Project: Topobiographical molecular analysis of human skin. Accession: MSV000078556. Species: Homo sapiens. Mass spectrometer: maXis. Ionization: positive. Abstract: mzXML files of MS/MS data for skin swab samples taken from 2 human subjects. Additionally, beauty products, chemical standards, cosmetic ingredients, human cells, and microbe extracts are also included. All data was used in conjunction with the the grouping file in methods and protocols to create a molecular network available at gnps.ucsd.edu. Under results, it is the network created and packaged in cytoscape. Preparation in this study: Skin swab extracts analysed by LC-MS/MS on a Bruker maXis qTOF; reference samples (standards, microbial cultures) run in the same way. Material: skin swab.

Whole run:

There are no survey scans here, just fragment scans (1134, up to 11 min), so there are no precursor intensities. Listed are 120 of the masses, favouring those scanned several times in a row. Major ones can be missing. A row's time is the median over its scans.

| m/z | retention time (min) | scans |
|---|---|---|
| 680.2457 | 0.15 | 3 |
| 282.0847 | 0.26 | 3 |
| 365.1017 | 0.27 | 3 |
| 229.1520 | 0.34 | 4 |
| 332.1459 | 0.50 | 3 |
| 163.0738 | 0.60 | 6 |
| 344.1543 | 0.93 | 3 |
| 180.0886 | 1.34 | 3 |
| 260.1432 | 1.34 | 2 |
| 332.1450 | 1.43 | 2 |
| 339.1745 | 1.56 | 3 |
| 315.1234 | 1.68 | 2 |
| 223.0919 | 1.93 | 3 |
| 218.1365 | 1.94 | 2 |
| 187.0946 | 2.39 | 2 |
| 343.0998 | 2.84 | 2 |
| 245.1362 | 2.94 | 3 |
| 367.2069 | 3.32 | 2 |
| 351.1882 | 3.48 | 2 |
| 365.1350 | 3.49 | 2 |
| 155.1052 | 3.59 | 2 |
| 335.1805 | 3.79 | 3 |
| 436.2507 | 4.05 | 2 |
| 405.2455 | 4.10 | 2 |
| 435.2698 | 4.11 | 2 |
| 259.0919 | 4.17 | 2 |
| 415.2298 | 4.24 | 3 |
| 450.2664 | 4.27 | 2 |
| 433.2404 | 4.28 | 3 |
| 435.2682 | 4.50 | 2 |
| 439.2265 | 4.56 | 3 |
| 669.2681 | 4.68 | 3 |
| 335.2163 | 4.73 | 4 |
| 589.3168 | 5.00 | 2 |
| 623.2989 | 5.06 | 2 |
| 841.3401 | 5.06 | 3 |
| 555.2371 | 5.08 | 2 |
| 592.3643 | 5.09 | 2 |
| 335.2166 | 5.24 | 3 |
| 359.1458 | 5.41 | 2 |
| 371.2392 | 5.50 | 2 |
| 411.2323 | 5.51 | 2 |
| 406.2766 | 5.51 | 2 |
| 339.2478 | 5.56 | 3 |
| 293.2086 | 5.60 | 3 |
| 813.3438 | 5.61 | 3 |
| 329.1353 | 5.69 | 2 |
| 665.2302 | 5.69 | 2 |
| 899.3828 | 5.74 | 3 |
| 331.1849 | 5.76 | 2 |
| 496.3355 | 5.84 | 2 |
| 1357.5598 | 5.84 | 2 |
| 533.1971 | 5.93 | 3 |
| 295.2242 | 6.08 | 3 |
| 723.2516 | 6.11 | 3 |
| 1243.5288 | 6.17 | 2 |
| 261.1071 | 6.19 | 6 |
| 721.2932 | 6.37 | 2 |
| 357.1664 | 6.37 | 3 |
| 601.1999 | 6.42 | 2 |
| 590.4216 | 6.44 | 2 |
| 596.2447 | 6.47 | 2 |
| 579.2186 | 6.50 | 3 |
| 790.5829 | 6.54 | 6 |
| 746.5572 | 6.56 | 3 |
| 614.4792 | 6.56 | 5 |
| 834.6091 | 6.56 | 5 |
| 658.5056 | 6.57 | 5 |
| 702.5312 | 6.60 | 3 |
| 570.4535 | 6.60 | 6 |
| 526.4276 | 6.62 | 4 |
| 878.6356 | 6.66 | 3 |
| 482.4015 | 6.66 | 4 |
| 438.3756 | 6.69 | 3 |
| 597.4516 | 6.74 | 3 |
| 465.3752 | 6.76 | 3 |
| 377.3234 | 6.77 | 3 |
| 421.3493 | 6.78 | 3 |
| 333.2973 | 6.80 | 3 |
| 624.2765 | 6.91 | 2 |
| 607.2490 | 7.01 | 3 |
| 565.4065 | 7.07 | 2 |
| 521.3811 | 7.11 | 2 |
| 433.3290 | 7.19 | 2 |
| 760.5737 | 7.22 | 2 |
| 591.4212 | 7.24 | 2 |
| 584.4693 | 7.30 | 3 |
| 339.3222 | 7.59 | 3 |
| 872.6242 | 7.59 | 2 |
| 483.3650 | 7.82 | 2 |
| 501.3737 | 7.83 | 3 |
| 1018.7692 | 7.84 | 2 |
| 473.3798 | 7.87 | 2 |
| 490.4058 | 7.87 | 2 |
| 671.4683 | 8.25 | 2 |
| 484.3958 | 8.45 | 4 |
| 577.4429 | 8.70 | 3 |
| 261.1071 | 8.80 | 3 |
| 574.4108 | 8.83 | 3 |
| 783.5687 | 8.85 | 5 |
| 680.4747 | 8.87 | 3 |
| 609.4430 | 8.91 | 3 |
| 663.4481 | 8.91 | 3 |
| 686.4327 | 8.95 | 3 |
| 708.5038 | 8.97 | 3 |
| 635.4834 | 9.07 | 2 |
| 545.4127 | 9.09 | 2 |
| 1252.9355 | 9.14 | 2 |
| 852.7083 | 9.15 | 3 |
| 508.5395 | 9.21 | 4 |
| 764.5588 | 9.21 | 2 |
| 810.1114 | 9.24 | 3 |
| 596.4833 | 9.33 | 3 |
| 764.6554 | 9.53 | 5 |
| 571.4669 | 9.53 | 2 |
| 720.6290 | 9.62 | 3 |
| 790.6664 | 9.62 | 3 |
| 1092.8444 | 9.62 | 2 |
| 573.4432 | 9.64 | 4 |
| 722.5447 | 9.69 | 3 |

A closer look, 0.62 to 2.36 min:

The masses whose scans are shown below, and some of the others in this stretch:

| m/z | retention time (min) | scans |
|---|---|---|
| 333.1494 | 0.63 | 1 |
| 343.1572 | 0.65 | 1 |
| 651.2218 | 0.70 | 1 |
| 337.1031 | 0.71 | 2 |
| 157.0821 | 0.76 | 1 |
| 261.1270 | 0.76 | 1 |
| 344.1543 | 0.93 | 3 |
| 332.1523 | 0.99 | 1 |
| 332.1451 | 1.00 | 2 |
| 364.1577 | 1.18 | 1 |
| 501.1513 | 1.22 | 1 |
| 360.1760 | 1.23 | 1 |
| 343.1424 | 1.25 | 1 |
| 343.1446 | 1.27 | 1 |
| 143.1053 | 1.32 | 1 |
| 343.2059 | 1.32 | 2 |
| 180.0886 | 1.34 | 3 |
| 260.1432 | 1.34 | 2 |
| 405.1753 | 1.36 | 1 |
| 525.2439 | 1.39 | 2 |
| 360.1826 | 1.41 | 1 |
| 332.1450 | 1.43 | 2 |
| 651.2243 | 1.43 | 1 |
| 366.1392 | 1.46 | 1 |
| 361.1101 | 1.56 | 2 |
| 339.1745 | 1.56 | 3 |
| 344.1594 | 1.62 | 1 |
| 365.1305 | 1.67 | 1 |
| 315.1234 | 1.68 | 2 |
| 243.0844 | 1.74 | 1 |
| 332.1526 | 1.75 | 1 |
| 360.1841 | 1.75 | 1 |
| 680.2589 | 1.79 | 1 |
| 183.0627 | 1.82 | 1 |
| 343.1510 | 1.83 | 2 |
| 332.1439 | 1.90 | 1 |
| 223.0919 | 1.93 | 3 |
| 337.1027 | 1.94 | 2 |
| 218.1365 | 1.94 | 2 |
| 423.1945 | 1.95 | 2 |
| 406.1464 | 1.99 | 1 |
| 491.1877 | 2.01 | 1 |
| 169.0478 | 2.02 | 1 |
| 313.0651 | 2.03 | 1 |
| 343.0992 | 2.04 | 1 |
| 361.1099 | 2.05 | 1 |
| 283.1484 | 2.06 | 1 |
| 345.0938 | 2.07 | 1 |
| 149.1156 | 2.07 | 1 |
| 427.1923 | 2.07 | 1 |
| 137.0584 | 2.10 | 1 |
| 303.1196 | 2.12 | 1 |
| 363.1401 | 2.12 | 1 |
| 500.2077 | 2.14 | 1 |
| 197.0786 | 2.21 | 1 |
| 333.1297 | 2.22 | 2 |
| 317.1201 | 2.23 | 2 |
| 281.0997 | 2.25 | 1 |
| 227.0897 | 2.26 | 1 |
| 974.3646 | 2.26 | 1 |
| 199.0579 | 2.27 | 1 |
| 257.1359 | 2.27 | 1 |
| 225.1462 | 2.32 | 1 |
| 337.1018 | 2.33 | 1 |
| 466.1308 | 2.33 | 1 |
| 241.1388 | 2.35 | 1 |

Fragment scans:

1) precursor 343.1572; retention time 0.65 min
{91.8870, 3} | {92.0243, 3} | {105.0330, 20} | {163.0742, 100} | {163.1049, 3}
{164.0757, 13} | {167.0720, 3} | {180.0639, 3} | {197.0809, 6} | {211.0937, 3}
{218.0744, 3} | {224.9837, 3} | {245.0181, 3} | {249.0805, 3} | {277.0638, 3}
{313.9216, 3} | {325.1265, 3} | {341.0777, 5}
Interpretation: [M+H]+ of C20H22O5; a weak lead is Di(propylene glycol) dibenzoate, CC(COCC(C)OC(=O)c1ccccc1)OC(=O)c1ccccc1 or something close to it. A better scan would help confirm this. Estimated probability 0.65.
Candidates for C20H22O5 [M+H]+, with the chance of each: 35% Di(propylene glycol) dibenzoate, CC(COCC(C)OC(=O)c1ccccc1)OC(=O)c1ccccc1; 7% 3-(3-benzoyloxypropoxy)propyl benzoate, O=C(OCCCOCCCOC(=O)c1ccccc1)c1ccccc1; 7% 2-(2-benzoyloxypropoxy)propyl benzoate, CC(COC(=O)c1ccccc1)OCC(C)OC(=O)c1ccccc1; 51% something else

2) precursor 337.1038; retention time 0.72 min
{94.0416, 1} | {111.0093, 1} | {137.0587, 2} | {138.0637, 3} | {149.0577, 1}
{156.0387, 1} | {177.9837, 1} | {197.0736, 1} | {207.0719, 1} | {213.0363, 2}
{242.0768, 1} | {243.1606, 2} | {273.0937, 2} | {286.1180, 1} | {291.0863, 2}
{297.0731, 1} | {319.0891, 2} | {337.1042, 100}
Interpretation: Losses from the precursor: H2O to 319.0891. Best ion formula, uncertain: C18H18NaO5+. Another ion of the same compound would help confirm this.

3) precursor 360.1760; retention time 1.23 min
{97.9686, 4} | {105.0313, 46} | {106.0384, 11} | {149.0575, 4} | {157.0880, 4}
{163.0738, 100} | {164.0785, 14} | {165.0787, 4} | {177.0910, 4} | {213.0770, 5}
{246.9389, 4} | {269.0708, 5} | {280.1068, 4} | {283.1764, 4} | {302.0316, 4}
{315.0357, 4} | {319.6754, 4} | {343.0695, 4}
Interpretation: Likely Di(propylene glycol) dibenzoate, CC(COCC(C)OC(=O)c1ccccc1)OC(=O)c1ccccc1 or a close isomer (C20H22O5, [M+NH4]+). Estimated probability 0.80.
Candidates for C20H22O5 [M+NH4]+, with the chance of each: 30% Di(propylene glycol) dibenzoate, CC(COCC(C)OC(=O)c1ccccc1)OC(=O)c1ccccc1; 14% 2-(2-benzoyloxypropoxy)propyl benzoate, CC(COC(=O)c1ccccc1)OCC(C)OC(=O)c1ccccc1; 6% 2-(1-benzoyloxypropan-2-yloxy)propyl benzoate, CC(COC(=O)c1ccccc1)OC(C)COC(=O)c1ccccc1; 4% 3-(3-benzoyloxypropoxy)propyl benzoate, O=C(OCCCOCCCOC(=O)c1ccccc1)c1ccccc1; 46% something else

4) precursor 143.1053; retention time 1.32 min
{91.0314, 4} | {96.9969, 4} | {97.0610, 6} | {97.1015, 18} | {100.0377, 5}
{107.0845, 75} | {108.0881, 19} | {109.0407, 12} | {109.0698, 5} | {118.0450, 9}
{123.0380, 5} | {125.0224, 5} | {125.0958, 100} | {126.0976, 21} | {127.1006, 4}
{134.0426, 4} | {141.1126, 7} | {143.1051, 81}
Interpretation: Losses from the precursor: 2 H2O to 107.0845. C8H15O2+; most likely C8H14O2 as [M+H]+. No structure assigned. A better scan would help confirm this. Estimated probability 0.82.
Candidates for C8H14O2 [M+H]+, with the chance of each: 8% gamma-Octanolactone, CCCCC1CCC(=O)O1; 3% 3,6-Octanedione, CCC(=O)CCC(=O)CC; 3% 6-methylheptane-2,5-dione, CC(=O)CCC(=O)C(C)C; 3% 3-methylheptane-2,6-dione, CC(=O)CCC(C)C(C)=O; 3% 2,5-Octanedione, CCCC(=O)CCC(C)=O; 80% something else

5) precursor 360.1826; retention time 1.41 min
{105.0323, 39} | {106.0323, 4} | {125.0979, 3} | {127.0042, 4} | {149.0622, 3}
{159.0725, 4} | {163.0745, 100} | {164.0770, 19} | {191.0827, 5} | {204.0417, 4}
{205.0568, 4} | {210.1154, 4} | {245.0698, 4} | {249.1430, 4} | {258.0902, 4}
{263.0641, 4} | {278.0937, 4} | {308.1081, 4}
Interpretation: Likely Di(propylene glycol) dibenzoate, CC(COCC(C)OC(=O)c1ccccc1)OC(=O)c1ccccc1 or a close isomer (C20H22O5, [M+NH4]+). Estimated probability 0.79. Class: Benzene and substituted derivatives.
Candidates for C20H22O5 [M+NH4]+, with the chance of each: 30% Di(propylene glycol) dibenzoate, CC(COCC(C)OC(=O)c1ccccc1)OC(=O)c1ccccc1; 14% 2-(2-benzoyloxypropoxy)propyl benzoate, CC(COC(=O)c1ccccc1)OCC(C)OC(=O)c1ccccc1; 6% 2-(1-benzoyloxypropan-2-yloxy)propyl benzoate, CC(COC(=O)c1ccccc1)OC(C)COC(=O)c1ccccc1; 4% 3-(3-benzoyloxypropoxy)propyl benzoate, O=C(OCCCOCCCOC(=O)c1ccccc1)c1ccccc1; 46% something else

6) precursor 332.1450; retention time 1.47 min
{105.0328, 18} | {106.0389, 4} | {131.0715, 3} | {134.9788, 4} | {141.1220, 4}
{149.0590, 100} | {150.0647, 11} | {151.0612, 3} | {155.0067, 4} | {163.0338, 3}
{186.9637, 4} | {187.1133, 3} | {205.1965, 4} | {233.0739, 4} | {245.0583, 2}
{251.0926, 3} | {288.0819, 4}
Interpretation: Tentatively Diethylene glycol dibenzoate, O=C(OCCOCCOC(=O)c1ccccc1)c1ccccc1 (C18H18O5, [M+NH4]+). Estimated probability 0.51.
Candidates for C18H18O5 [M+NH4]+, with the chance of each: 51% Diethylene glycol dibenzoate, O=C(OCCOCCOC(=O)c1ccccc1)c1ccccc1; 49% something else

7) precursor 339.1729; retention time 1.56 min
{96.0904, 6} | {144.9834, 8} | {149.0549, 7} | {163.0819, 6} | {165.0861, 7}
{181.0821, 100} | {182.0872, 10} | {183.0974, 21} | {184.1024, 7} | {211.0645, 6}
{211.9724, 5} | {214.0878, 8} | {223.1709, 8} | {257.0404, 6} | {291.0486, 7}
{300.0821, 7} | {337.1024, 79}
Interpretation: Best ion formula, uncertain: C16H28NaO6+. Estimated probability 0.52.

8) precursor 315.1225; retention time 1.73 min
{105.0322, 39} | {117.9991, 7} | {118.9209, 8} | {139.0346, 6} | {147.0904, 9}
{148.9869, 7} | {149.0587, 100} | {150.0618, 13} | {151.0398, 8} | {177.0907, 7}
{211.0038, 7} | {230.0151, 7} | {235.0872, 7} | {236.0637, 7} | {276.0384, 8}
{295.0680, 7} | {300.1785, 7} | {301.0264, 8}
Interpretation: [M+H]+ of C18H18O5, probably Diethylene glycol dibenzoate, O=C(OCCOCCOC(=O)c1ccccc1)c1ccccc1. Estimated probability 0.77.
Candidates for C18H18O5 [M+H]+, with the chance of each: 77% Diethylene glycol dibenzoate, O=C(OCCOCCOC(=O)c1ccccc1)c1ccccc1; 23% something else

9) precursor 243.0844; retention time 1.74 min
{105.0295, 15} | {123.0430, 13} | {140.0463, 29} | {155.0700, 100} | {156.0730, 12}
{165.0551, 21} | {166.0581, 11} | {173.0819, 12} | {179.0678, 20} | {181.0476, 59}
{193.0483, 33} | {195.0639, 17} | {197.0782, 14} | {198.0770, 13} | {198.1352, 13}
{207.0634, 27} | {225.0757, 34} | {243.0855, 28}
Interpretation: Losses from the precursor: 2 H2O to 207.0634, CH2O2 to 197.0782, CH2O2 + H2O to 179.0678. Best ion formula, uncertain: C11H15O6+. Estimated probability 0.77.
Candidates for C11H14O6 [M+H]+, with the chance of each: 28% 2,3-dihydroxy-1-(4-hydroxy-3,5-dimethoxyphenyl)propan-1-one, COc1cc(C(=O)C(O)CO)cc(OC)c1O; 6% 3,3-dihydroxy-1-(4-hydroxy-3,5-dimethoxyphenyl)propan-1-one, COc1cc(C(=O)CC(O)O)cc(OC)c1O; 66% something else

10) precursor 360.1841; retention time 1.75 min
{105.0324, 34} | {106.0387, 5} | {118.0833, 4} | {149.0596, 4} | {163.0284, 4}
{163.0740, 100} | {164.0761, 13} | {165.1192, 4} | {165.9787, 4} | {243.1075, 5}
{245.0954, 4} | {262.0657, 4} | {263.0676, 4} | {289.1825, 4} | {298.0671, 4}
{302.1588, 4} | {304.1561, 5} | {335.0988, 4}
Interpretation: Likely Di(propylene glycol) dibenzoate, CC(COCC(C)OC(=O)c1ccccc1)OC(=O)c1ccccc1 or a close isomer (C20H22O5, [M+NH4]+). Estimated probability 0.80. Class: Benzene and substituted derivatives.
Candidates for C20H22O5 [M+NH4]+, with the chance of each: 30% Di(propylene glycol) dibenzoate, CC(COCC(C)OC(=O)c1ccccc1)OC(=O)c1ccccc1; 14% 2-(2-benzoyloxypropoxy)propyl benzoate, CC(COC(=O)c1ccccc1)OCC(C)OC(=O)c1ccccc1; 6% 2-(1-benzoyloxypropan-2-yloxy)propyl benzoate, CC(COC(=O)c1ccccc1)OC(C)COC(=O)c1ccccc1; 4% 3-(3-benzoyloxypropoxy)propyl benzoate, O=C(OCCCOCCCOC(=O)c1ccccc1)c1ccccc1; 46% something else

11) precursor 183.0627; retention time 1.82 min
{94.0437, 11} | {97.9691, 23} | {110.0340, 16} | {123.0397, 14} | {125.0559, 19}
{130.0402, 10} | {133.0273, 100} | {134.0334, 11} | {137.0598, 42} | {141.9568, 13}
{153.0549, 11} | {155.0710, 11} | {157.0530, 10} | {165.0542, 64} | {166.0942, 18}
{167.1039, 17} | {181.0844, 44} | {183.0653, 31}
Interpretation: Losses from the precursor: C2H4O2 to 123.0397. Best ion formula, uncertain: C9H11O4+. Estimated probability 0.52.

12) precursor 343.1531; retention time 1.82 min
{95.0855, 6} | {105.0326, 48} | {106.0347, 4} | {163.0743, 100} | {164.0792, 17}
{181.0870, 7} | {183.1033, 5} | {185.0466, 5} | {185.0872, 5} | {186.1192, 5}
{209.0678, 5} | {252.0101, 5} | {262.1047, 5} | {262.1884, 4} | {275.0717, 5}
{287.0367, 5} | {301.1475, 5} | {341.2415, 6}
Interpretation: Likely Di(propylene glycol) dibenzoate, CC(COCC(C)OC(=O)c1ccccc1)OC(=O)c1ccccc1 or a close isomer (C20H22O5, [M+H]+). Estimated probability 0.80. Class: Benzene and substituted derivatives.
Candidates for C20H22O5 [M+H]+, with the chance of each: 29% Di(propylene glycol) dibenzoate, CC(COCC(C)OC(=O)c1ccccc1)OC(=O)c1ccccc1; 11% 2-(2-benzoyloxypropoxy)propyl benzoate, CC(COC(=O)c1ccccc1)OCC(C)OC(=O)c1ccccc1; 10% 3-(3-benzoyloxypropoxy)propyl benzoate, O=C(OCCCOCCCOC(=O)c1ccccc1)c1ccccc1; 9% 2-(1-benzoyloxypropan-2-yloxy)propyl benzoate, CC(COC(=O)c1ccccc1)OC(C)COC(=O)c1ccccc1; 41% something else

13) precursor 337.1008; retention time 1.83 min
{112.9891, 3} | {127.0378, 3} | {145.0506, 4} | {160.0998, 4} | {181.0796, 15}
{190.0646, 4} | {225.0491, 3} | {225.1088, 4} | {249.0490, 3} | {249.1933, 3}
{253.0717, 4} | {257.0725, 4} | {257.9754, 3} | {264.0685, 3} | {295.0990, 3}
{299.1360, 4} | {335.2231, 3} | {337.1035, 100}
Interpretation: Best ion formula, uncertain: C18H18NaO5+. Another ion of the same compound would help confirm this.

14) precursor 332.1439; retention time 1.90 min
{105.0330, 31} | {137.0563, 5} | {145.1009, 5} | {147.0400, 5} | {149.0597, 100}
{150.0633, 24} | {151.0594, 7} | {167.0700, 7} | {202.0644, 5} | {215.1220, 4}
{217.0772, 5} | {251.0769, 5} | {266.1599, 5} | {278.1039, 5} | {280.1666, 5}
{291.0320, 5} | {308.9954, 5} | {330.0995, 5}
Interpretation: [M+NH4]+ of C18H18O5; a weak lead is Diethylene glycol dibenzoate, O=C(OCCOCCOC(=O)c1ccccc1)c1ccccc1 or something close to it. Estimated probability 0.53.
Candidates for C18H18O5 [M+NH4]+, with the chance of each: 44% Diethylene glycol dibenzoate, O=C(OCCOCCOC(=O)c1ccccc1)c1ccccc1; 56% something else

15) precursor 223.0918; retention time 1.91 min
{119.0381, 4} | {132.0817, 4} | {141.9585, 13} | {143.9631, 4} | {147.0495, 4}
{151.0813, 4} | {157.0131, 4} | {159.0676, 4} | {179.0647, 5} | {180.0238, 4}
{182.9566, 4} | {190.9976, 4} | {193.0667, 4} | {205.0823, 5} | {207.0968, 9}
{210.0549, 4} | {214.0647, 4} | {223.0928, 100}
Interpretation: Losses from the precursor: H2O to 205.0823. Best ion formula, uncertain: C10H16NaO4+. Another ion of the same compound would help confirm this.

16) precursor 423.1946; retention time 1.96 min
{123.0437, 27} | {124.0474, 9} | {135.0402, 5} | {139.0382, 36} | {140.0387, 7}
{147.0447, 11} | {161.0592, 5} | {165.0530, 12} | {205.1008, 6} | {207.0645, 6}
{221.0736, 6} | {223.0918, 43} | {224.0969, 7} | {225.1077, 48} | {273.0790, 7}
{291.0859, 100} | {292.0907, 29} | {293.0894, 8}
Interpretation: Best ion formula, uncertain: C20H32NaO8+. A better scan would help confirm this. Estimated probability 0.73.

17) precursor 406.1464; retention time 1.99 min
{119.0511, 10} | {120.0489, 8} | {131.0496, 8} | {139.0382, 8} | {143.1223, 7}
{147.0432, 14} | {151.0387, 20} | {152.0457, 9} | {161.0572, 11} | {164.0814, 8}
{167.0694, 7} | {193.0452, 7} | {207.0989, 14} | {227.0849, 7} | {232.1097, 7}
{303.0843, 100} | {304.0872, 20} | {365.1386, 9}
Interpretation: Best ion formula, uncertain: C20H24NO8+. A better scan would help confirm this. Estimated probability 0.86.

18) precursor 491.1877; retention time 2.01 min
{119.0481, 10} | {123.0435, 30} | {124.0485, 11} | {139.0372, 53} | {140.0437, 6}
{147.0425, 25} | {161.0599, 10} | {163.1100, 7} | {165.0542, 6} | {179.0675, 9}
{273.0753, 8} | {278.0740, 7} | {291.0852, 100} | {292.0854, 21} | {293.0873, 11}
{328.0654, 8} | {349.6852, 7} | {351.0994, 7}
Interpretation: Best ion formula, uncertain: C25H31O10+. Estimated probability 0.75.

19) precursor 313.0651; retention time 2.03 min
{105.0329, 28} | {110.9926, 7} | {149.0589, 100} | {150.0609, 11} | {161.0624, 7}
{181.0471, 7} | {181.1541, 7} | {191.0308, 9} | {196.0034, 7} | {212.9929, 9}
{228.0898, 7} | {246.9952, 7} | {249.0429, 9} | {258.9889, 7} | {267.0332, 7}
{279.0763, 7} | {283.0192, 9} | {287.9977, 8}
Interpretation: Best ion formula, uncertain: C15H14NaO6+. Another ion of the same compound would help confirm this. Estimated probability 0.83.

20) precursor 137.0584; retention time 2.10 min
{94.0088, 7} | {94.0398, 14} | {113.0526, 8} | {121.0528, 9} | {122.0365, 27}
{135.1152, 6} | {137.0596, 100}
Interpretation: Best ion formula, uncertain: C8H9O2+. A better scan would help confirm this. Estimated probability 0.82.
Candidates for C8H8O2 [M+H]+, with the chance of each: 8% 5-methyl-2H-furo[2,3-c]pyran, CC1=CC2=CCOC2=CO1; 3% 4,5-dimethyl-7-oxabicyclo[4.1.0]hepta-1(6),2,4-trien-3-ol, Cc1c(O)cc2c(c1C)O2; 89% something else

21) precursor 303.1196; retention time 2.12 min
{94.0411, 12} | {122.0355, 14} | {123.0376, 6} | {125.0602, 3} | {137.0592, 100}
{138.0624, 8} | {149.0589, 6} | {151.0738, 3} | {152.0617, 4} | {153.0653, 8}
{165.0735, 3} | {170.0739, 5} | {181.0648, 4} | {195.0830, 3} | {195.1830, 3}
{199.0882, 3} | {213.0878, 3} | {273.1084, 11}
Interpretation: Losses from the precursor: CH2O to 273.1084. C17H19O5+; most likely C17H18O5 as [M+H]+. No structure assigned. Estimated probability 0.73.

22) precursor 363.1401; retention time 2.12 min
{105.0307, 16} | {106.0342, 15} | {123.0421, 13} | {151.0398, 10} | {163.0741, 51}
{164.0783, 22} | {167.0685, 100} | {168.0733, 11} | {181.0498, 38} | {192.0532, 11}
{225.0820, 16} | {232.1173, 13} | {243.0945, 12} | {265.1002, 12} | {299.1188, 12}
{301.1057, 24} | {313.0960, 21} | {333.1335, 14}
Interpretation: Best ion formula, uncertain: C19H23O7+. A better scan would help confirm this. Estimated probability 0.77.

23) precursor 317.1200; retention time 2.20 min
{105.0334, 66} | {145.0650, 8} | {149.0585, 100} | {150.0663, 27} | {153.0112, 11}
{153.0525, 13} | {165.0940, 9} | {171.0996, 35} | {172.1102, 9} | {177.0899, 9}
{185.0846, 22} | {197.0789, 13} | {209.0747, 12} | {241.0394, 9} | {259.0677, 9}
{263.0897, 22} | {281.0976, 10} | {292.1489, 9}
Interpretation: Losses from the precursor: 3 H2O to 263.0897. C14H21O8+; most likely C14H20O8 as [M+H]+. No structure assigned. A better scan would help confirm this. Estimated probability 0.75.

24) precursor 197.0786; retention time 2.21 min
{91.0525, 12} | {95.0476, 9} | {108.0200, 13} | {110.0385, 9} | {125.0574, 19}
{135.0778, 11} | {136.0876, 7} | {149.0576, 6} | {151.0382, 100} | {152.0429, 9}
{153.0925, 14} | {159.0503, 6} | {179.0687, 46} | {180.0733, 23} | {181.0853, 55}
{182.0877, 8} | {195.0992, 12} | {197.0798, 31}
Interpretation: Losses from the precursor: H2O to 179.0687. Best ion formula, uncertain: C10H13O4+. A better scan would help confirm this. Estimated probability 0.61.
Candidates for C10H12O4 [M+H]+, with the chance of each: 25% Ethyl vanillate, CCOC(=O)c1ccc(O)c(OC)c1; 9% beta-Hydroxypropiovanillone, COc1cc(C(=O)CCO)ccc1O; 66% something else

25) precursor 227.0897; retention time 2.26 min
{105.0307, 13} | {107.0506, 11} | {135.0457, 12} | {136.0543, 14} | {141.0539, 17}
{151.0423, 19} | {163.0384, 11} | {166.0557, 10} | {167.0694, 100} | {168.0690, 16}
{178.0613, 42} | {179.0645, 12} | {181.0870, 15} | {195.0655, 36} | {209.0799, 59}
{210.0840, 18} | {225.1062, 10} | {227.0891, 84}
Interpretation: Losses from the precursor: H2O to 209.0799, C2H4O2 to 167.0694. Best ion formula, uncertain: C11H15O5+. Estimated probability 0.82.

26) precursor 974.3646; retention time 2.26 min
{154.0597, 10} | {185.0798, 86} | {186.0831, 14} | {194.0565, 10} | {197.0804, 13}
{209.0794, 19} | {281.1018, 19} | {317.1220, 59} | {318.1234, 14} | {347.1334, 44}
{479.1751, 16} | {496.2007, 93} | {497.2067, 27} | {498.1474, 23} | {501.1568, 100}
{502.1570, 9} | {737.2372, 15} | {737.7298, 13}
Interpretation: [2M+NH4]+ of C20H30O13; a weak lead is Kelampayoside A, COc1cc(OC2OC(COC3OCC(O)(CO)C3O)C(O)C(O)C2O)cc(OC)c1OC or something close to it. Another ion of the same compound would help confirm this. Estimated probability 0.51.

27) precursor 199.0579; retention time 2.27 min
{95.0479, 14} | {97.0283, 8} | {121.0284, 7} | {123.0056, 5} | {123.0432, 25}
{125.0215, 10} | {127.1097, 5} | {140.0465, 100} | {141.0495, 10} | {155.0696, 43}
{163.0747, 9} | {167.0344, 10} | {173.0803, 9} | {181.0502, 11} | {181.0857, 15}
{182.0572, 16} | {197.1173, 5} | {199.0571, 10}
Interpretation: [M+H]+ of C9H10O5; a weak lead is Syringic acid, COc1cc(C(=O)O)cc(OC)c1O or something close to it. Estimated probability 0.64. Class: Benzene and substituted derivatives.
Candidates for C9H10O5 [M+H]+, with the chance of each: 32% Syringic acid, COc1cc(C(=O)O)cc(OC)c1O; 20% 3-Hydroxy-4,5-dimethoxybenzoic acid, COc1cc(C(=O)O)cc(O)c1OC; 48% something else

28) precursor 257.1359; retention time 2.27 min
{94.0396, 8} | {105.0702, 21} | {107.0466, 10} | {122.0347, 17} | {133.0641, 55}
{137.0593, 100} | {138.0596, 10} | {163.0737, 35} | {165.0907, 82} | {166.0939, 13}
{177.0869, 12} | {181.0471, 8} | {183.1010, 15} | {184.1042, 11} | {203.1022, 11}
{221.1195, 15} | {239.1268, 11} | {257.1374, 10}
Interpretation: Losses from the precursor: 3 H2O to 203.1022. Best ion formula, uncertain: C13H21O5+. A better scan would help confirm this. Estimated probability 0.62.
Candidates for C13H20O5 [M+H]+, with the chance of each: 20% 2-[4-(3-Hydroxypropyl)-2-methoxyphenoxy]-1,3-propanediol, COc1cc(CCCO)ccc1OC(CO)CO; 4% 1-[4-(3-hydroxypropyl)-2-methoxyphenoxy]propane-1,3-diol, COc1cc(CCCO)ccc1OC(O)CCO; 76% something else

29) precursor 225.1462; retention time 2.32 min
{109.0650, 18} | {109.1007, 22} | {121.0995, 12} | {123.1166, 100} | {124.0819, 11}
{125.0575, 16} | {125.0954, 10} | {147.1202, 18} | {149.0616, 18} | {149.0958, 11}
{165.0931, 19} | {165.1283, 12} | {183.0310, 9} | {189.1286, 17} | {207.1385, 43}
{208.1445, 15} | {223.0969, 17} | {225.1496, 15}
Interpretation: Best ion formula, uncertain: C13H21O3+. Estimated probability 0.63.

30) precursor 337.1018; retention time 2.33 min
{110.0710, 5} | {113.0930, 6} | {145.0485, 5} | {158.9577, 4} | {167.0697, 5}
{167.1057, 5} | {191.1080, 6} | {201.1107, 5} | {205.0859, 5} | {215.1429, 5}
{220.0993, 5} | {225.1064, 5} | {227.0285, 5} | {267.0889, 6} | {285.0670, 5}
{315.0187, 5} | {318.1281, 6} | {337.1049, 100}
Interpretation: Best ion formula, uncertain: C18H18NaO5+. Another ion of the same compound would help confirm this.

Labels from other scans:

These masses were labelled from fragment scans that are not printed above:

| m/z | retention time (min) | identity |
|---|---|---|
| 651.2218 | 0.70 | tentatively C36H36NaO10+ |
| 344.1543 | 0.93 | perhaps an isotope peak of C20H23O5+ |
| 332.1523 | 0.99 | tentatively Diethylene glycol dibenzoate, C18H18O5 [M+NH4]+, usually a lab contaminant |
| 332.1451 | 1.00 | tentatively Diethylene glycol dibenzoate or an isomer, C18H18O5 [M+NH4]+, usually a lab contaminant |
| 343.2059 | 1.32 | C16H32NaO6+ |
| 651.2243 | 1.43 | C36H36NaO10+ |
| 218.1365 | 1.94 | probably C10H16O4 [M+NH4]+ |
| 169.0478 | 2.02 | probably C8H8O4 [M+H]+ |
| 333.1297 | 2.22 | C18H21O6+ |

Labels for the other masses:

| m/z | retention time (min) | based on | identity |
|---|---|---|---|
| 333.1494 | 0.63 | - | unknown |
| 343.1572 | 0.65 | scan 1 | tentatively Di(propylene glycol) dibenzoate or an isomer, C20H22O5 [M+H]+, usually a lab contaminant |
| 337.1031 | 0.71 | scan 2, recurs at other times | tentatively C18H18NaO5+ (perhaps background, or a peak's tail) |
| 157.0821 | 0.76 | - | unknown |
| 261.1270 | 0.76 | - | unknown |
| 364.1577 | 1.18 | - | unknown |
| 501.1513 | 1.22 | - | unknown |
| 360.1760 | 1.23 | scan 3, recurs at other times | likely Di(propylene glycol) dibenzoate or an isomer, C20H22O5 [M+NH4]+, usually a lab contaminant (perhaps background, or a peak's tail) |
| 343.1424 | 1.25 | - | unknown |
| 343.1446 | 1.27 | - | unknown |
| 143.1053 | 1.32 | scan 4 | probably C8H14O2 [M+H]+ |
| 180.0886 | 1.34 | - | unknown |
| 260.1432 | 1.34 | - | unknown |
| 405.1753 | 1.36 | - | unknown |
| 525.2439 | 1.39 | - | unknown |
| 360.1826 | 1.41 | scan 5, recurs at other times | likely Di(propylene glycol) dibenzoate or an isomer, C20H22O5 [M+NH4]+, usually a lab contaminant (perhaps background, or a peak's tail) |
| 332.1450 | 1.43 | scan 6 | tentatively Diethylene glycol dibenzoate, C18H18O5 [M+NH4]+, usually a lab contaminant |
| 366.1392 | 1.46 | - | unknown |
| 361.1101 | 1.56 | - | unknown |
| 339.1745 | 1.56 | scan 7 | tentatively C16H28NaO6+ |
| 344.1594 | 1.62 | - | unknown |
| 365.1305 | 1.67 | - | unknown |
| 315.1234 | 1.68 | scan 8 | likely Diethylene glycol dibenzoate, C18H18O5 [M+H]+, usually a lab contaminant |
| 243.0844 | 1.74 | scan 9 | tentatively C11H15O6+ |
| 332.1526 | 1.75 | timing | probably [M+NH4]+ of the molecule that gives 315.1234 (likely Diethylene glycol dibenzoate), usually a lab contaminant |
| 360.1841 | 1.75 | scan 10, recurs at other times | likely Di(propylene glycol) dibenzoate or an isomer, C20H22O5 [M+NH4]+, usually a lab contaminant (perhaps background, or a peak's tail) |
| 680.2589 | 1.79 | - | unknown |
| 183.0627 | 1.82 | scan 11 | tentatively C9H11O4+ |
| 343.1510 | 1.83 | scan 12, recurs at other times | likely Di(propylene glycol) dibenzoate or an isomer, C20H22O5 [M+H]+, usually a lab contaminant (perhaps background, or a peak's tail) |
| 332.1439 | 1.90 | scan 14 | tentatively Diethylene glycol dibenzoate or an isomer, C18H18O5 [M+NH4]+, usually a lab contaminant |
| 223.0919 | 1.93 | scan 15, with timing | probably [M+Na]+ of the molecule that gives 218.1365 (C10H16O4) |
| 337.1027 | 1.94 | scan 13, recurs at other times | tentatively C18H18NaO5+ (perhaps background, or a peak's tail) |
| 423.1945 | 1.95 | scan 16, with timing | probably [2M+Na]+ of the molecule that gives 218.1365 (C10H16O4) |
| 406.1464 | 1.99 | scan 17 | tentatively C20H24NO8+ |
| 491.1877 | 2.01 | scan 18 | tentatively C25H31O10+ |
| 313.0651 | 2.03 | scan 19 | tentatively C15H14NaO6+ |
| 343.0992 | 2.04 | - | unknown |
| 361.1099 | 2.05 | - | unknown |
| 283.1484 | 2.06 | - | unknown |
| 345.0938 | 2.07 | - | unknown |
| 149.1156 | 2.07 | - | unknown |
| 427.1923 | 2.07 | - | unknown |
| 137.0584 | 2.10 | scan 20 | tentatively C8H9O2+ |
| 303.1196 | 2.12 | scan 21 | probably C17H18O5 [M+H]+ |
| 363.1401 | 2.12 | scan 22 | tentatively C19H23O7+ |
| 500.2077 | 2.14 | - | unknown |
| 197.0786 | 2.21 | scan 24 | tentatively C10H13O4+ |
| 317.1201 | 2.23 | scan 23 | probably C14H20O8 [M+H]+ |
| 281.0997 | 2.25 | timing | probably [M+H-2H2O]+ of the molecule that gives 317.1201 (C14H20O8) |
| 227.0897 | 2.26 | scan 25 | tentatively C11H15O5+ |
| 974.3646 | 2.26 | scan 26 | tentatively Kelampayoside A or an isomer, C20H30O13 [2M+NH4]+ |
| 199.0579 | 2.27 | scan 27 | tentatively Syringic acid or an isomer, C9H10O5 [M+H]+ |
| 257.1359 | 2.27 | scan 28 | tentatively C13H21O5+ |
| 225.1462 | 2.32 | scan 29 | tentatively C13H21O3+ |
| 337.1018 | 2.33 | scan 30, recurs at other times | tentatively C18H18NaO5+ (perhaps background, or a peak's tail) |
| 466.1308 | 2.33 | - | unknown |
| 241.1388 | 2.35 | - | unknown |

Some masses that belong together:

- At 1.68 min, 2 masses probably come from one molecule, likely Diethylene glycol dibenzoate (C18H18O5), usually a lab contaminant: 315.1234 [M+H]+ and 332.1526 [M+NH4]+.
- At 1.94 min, 3 masses probably come from one molecule, C10H16O4: 218.1365 [M+NH4]+, 223.0919 [M+Na]+ and 423.1945 [2M+Na]+.
- At 2.23 min, 2 masses probably come from one molecule, C14H20O8: 317.1201 [M+H]+ and 281.0997 [M+H-2H2O]+.